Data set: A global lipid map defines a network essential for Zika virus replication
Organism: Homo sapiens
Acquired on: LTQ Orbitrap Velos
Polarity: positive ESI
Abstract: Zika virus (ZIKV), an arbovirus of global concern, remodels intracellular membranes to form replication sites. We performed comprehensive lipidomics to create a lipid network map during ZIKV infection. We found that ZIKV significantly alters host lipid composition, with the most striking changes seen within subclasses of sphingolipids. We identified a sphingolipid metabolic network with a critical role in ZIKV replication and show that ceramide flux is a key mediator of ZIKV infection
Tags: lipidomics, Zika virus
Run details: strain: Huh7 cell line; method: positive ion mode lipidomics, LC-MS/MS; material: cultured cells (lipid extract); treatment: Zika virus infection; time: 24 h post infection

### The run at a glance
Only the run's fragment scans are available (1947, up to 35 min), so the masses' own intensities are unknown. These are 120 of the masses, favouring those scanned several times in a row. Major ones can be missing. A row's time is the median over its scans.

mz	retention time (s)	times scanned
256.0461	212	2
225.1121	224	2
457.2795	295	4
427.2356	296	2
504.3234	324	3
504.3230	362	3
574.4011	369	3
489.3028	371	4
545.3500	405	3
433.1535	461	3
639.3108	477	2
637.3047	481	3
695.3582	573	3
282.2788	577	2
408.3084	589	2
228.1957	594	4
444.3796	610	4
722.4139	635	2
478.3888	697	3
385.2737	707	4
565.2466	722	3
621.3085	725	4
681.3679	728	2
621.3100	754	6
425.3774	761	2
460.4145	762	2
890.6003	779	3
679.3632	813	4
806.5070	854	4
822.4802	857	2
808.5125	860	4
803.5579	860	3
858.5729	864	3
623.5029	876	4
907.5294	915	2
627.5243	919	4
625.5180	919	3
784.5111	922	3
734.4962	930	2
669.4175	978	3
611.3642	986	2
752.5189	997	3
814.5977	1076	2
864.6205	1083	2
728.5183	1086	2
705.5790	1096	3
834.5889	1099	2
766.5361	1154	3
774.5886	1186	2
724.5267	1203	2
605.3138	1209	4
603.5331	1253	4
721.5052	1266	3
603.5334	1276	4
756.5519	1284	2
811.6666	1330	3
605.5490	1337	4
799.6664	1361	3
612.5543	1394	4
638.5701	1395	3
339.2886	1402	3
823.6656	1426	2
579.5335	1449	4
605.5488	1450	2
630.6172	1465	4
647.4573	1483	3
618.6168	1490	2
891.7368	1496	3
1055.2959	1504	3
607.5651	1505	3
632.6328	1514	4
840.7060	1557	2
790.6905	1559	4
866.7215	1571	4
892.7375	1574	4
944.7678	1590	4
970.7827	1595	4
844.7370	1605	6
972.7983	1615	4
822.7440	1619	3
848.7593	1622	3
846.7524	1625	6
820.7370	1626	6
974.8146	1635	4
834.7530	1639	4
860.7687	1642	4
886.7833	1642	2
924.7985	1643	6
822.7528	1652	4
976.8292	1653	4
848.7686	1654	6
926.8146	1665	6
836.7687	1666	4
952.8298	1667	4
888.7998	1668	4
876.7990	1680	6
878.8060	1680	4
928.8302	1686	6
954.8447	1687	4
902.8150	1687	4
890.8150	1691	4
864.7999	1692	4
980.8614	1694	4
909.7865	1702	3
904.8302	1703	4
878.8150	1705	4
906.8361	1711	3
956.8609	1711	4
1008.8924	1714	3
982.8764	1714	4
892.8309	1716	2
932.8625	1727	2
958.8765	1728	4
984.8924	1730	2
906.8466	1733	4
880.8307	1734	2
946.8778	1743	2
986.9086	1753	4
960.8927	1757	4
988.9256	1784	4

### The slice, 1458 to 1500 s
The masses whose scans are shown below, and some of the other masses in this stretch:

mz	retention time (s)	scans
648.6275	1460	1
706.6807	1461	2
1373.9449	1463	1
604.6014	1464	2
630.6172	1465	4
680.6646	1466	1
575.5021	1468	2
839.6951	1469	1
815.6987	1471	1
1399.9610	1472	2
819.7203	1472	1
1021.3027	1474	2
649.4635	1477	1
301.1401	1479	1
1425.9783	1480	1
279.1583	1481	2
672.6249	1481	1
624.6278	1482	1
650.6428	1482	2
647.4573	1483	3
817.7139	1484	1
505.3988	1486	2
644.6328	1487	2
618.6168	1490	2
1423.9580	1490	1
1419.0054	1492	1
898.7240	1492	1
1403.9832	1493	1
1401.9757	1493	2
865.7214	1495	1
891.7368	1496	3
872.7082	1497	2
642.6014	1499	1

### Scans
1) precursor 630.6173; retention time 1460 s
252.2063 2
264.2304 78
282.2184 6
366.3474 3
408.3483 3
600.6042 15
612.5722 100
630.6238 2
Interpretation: Ion formula C42H80NO2+; adduct and structure open. A better scan would help confirm this. Much of the strong signal is not assigned to this ion.

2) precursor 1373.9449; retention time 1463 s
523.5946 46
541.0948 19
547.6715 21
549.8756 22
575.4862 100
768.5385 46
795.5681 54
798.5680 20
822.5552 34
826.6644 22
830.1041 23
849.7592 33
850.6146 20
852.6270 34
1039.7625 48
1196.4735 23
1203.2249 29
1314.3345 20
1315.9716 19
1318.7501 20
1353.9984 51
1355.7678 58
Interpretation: Best ion formula, uncertain: C75H139O17P2+. This ion alone may not settle the call. Much of the strong signal is not assigned to this ion.

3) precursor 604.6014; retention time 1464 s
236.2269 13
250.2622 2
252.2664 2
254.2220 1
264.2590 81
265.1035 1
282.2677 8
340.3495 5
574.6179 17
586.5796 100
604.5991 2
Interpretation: Ion formula C40H78NO2+; adduct and structure open. A better scan would help confirm this. Much of the strong signal is not assigned to this ion.

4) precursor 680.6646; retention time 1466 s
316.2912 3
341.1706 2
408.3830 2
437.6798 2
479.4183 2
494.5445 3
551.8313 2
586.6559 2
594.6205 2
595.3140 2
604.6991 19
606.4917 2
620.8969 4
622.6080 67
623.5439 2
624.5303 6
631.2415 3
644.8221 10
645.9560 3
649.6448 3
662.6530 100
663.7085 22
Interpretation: Reads as inorganic or metal-containing ion. Confidence 0.65.

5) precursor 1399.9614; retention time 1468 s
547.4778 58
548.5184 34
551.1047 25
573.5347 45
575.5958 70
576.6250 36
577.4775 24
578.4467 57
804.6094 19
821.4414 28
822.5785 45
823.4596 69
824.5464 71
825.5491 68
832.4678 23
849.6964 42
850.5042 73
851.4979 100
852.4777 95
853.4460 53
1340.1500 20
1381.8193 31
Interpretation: Best ion formula, uncertain: C77H141O17P2+. This ion alone may not settle the call. Much of the strong signal is not assigned to this ion.

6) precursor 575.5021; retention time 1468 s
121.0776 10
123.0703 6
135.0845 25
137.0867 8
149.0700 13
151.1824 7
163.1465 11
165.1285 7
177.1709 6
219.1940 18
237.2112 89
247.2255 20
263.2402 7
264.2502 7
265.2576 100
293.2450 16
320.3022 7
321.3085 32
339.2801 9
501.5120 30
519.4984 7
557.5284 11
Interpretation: Best ion formula, uncertain: C37H67O4+.

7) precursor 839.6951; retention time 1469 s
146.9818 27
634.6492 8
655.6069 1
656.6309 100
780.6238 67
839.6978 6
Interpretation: Likely formula C47H97N2O6P ([M+Na]+, ion C47H97N2NaO6P+). Confidence 0.76.
Annotated peaks: 146.9818: C2H5NaO4P+; 634.6492: C42H84NO2+; 656.6309: C42H83NNaO2+ loss of C5H14NO4P; 780.6238: C44H88NNaO6P+ loss of C3H9N; 839.6978: precursor

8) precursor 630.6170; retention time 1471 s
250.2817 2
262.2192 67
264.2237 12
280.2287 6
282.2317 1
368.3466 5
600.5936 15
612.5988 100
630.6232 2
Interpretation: Reads as inorganic or metal-containing ion. Confidence 0.80.

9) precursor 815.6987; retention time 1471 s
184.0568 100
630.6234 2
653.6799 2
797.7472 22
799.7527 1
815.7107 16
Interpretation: Best ion formula, uncertain: C47H96N2O6P+. Much of the strong signal is not assigned to this ion.

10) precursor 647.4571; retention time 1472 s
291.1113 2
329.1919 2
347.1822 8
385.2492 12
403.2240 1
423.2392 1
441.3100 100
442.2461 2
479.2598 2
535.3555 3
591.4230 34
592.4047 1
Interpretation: Ion formula C42H64O3P+; adduct and structure open. A better scan would help confirm this.

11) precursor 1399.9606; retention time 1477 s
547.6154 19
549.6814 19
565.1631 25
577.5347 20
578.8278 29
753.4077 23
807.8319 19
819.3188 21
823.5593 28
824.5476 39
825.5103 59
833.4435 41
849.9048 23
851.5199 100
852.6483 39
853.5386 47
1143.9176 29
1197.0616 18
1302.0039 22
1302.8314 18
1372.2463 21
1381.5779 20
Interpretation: Best ion formula, uncertain: C77H141O17P2+. This ion alone may not settle the call. Much of the strong signal is not assigned to this ion.

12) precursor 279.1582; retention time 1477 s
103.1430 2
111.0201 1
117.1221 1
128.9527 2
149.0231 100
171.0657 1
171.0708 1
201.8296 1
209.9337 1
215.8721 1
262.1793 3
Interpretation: Likely formula C16H22O4 ([M+H]+, ion C16H23O4+). Confidence 0.98.
Annotated peaks: 149.0231: C8H5O3+ loss of C8H18O

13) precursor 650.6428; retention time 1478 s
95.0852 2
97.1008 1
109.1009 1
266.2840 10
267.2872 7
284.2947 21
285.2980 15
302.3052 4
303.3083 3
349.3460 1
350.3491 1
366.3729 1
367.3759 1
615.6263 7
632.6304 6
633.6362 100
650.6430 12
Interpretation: Ion formula C42H84NO3+; adduct and structure open.

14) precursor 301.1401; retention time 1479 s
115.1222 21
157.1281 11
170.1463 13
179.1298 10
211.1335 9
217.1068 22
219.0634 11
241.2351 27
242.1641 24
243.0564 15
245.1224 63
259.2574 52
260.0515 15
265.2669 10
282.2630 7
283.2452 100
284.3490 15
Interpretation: Ion formula C16H22NaO4+; adduct and structure open. This ion alone may not settle the call.

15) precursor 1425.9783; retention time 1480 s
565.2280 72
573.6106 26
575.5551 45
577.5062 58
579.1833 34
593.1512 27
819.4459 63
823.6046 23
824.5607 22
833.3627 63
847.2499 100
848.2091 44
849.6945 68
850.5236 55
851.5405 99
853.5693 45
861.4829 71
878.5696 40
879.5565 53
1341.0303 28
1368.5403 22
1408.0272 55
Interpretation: Best ion formula, uncertain: C77H144NaO17P2+. A better scan would help confirm this. Much of the strong signal is not assigned to this ion.

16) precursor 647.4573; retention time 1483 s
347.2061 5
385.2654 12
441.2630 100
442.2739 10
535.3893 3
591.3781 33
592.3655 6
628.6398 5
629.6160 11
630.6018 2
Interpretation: Ion formula C42H64O3P+; adduct and structure open. A better scan would help confirm this.

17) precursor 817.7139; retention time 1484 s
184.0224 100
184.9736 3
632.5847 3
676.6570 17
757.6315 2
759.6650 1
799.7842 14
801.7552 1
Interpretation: Best ion formula, uncertain: C47H98N2O6P+. This ion alone may not settle the call.

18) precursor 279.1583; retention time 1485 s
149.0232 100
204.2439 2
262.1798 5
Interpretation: Likely formula C16H22O4 ([M+H]+, ion C16H23O4+). Confidence 0.77. Class: Benzene and substituted derivatives.
Annotated peaks: 149.0232: C8H5O3+ loss of C8H18O
Possible structures for C16H22O4 [M+H]+ (probability): Dibutyl phthalate, CCCCOC(=O)c1ccccc1C(=O)OCCCC, p=27%; Diisobutyl phthalate, CC(C)COC(=O)c1ccccc1C(=O)OCC(C)C, p=7%; Octyl hydrogen phthalate, CCCCCCCCOC(=O)c1ccccc1C(=O)O, p=6%; MEHP, CCCCC(CC)COC(=O)c1ccccc1C(=O)O, p=5%; other, p=55%

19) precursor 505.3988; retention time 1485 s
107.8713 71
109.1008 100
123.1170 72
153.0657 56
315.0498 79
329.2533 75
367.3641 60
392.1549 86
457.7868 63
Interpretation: Best ion formula, uncertain: C30H53N2O4+.

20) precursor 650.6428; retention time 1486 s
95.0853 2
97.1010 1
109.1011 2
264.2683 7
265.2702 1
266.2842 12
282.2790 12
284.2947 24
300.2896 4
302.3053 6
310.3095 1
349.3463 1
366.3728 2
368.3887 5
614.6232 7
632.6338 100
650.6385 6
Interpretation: A weak lead: Cer 42:1;O2, C42H83NO3, [M+H]+. Confidence 0.66.
Annotated peaks: 264.2683: C18H34N+; 266.2842: C18H36N+; 282.2790: C18H36NO+; 284.2947: C18H38NO+; 300.2896: C18H38NO2+; 302.3053: C18H40NO2+; 368.3887: C24H50NO+; 614.6232: C42H80NO+ loss of 2 H2O; 632.6338: C42H82NO2+ loss of H2O; 650.6385: precursor

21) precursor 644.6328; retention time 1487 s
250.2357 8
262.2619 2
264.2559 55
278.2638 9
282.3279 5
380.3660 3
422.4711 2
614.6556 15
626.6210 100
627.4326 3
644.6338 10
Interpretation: Best ion formula, uncertain: C43H82NO2+. Confidence 0.50.
Annotated peaks: 626.6210: C43H80NO+ loss of H2O; 644.6338: precursor

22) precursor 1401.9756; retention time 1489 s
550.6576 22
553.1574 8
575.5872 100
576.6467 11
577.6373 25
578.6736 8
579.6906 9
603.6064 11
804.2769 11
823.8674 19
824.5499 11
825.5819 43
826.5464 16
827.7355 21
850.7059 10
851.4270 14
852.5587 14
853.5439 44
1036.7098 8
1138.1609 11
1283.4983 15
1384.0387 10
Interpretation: Best ion formula, uncertain: C77H143O17P2+. This ion alone may not settle the call. Much of the strong signal is not assigned to this ion.

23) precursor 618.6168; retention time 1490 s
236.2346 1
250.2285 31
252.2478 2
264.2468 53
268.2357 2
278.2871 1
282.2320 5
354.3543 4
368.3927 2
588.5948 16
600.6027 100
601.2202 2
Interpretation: Ion formula C41H80NO2+; adduct and structure open. A better scan would help confirm this.

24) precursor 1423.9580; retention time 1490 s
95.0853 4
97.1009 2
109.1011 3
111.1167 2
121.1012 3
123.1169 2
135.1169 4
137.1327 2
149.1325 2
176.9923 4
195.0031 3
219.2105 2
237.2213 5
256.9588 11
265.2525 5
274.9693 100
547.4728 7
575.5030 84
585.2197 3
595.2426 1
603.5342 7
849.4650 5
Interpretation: A weak lead: CL 68:4, C77H142O17P2, [M+Na]+. Confidence 0.53.
Annotated peaks: 95.0853: C7H11+; 237.2213: C16H29O+; 256.9588: C3H8NaO8P2+; 265.2525: C18H33O+; 274.9693: C3H10NaO9P2+

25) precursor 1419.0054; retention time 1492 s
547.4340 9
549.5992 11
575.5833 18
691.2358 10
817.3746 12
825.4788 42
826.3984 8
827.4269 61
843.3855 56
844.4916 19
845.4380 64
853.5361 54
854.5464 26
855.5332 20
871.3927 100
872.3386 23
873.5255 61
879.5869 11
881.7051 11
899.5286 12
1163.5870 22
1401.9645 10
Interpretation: Elutes with scan 24, and together they fit one molecule, C77H142O17P2, as [M+Na]+ there and [M+NH4]+ here. So this ion is probably C77H146NO17P2+.

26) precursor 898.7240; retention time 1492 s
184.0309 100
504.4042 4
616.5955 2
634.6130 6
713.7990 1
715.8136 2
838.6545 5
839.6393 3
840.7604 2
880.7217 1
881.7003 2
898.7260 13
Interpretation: Likely formula C52H100NO8P ([M+H]+, ion C52H101NO8P+). A better scan would help confirm this. Confidence 0.91.
Annotated peaks: 634.6130: C41H80NO3+; 898.7260: precursor

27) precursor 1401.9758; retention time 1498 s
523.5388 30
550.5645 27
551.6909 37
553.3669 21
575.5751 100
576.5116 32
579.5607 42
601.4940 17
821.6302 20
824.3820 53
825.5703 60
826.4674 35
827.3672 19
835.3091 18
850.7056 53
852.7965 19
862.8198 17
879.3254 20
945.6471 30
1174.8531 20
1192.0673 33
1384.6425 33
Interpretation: Elutes with scan 24, and the two masses fit one molecule, C77H142O17P2, as [M+Na]+ there and [M+H]+ here. The ion is then C77H143O17P2+.

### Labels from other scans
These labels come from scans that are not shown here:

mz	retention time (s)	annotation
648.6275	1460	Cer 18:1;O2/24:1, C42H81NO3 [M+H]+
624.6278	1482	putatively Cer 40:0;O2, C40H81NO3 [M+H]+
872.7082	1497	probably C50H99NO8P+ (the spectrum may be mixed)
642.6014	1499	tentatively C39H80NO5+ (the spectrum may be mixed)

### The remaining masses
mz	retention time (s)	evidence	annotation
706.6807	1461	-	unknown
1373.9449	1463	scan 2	tentatively C75H139O17P2+ (the spectrum may be mixed)
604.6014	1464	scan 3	probably C40H78NO2+ (the spectrum may be mixed)
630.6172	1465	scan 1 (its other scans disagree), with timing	probably [M+H-H2O]+ of the molecule that gives 648.6275 (Cer 18:1;O2/24:1)
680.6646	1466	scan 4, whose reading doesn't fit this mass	unknown
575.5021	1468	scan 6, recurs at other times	tentatively C37H67O4+ (perhaps background, or a peak's tail)
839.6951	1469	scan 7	probably C47H97N2O6P [M+Na]+
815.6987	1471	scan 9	tentatively C47H96N2O6P+ (the spectrum may be mixed)
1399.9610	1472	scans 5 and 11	tentatively C77H141O17P2+ (the spectrum may be mixed)
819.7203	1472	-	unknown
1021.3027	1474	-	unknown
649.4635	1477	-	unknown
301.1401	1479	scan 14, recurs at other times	probably C16H22NaO4+ (perhaps background, or a peak's tail)
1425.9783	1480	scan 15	tentatively C77H144NaO17P2+ (the spectrum may be mixed)
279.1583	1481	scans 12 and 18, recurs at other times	probably C16H22O4 [M+H]+ (perhaps background, or a peak's tail)
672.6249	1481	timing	probably [M+Na]+ of the molecule that gives 650.6428 (tentatively Cer 42:1;O2)
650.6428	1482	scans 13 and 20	tentatively Cer 42:1;O2, C42H83NO3 [M+H]+
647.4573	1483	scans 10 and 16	probably C42H64O3P+
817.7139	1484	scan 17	tentatively C47H98N2O6P+
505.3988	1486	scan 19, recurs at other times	tentatively C30H53N2O4+ (perhaps background, or a peak's tail)
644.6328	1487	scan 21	tentatively C43H82NO2+
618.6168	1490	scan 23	probably C41H80NO2+
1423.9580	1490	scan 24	tentatively CL 68:4, C77H142O17P2 [M+Na]+
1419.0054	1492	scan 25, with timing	probably [M+NH4]+ of the molecule that gives 1423.9580 (tentatively CL 68:4)
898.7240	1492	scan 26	probably C52H100NO8P [M+H]+
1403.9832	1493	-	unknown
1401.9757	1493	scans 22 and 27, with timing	probably [M+H]+ of the molecule that gives 1423.9580 (tentatively CL 68:4)
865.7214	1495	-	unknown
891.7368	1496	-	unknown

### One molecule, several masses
- At 1460 s, 2 masses probably come from one molecule, Cer 18:1;O2/24:1 (C42H81NO3): 648.6275 [M+H]+ and 630.6172 [M+H-H2O]+.
- At 1482 s, 2 masses probably come from one molecule, tentatively Cer 42:1;O2 (C42H83NO3): 650.6428 [M+H]+ and 672.6249 [M+Na]+.
- At 1490 s, 3 masses probably come from one molecule, tentatively CL 68:4 (C77H142O17P2): 1423.9580 [M+Na]+, 1401.9757 [M+H]+ and 1419.0054 [M+NH4]+.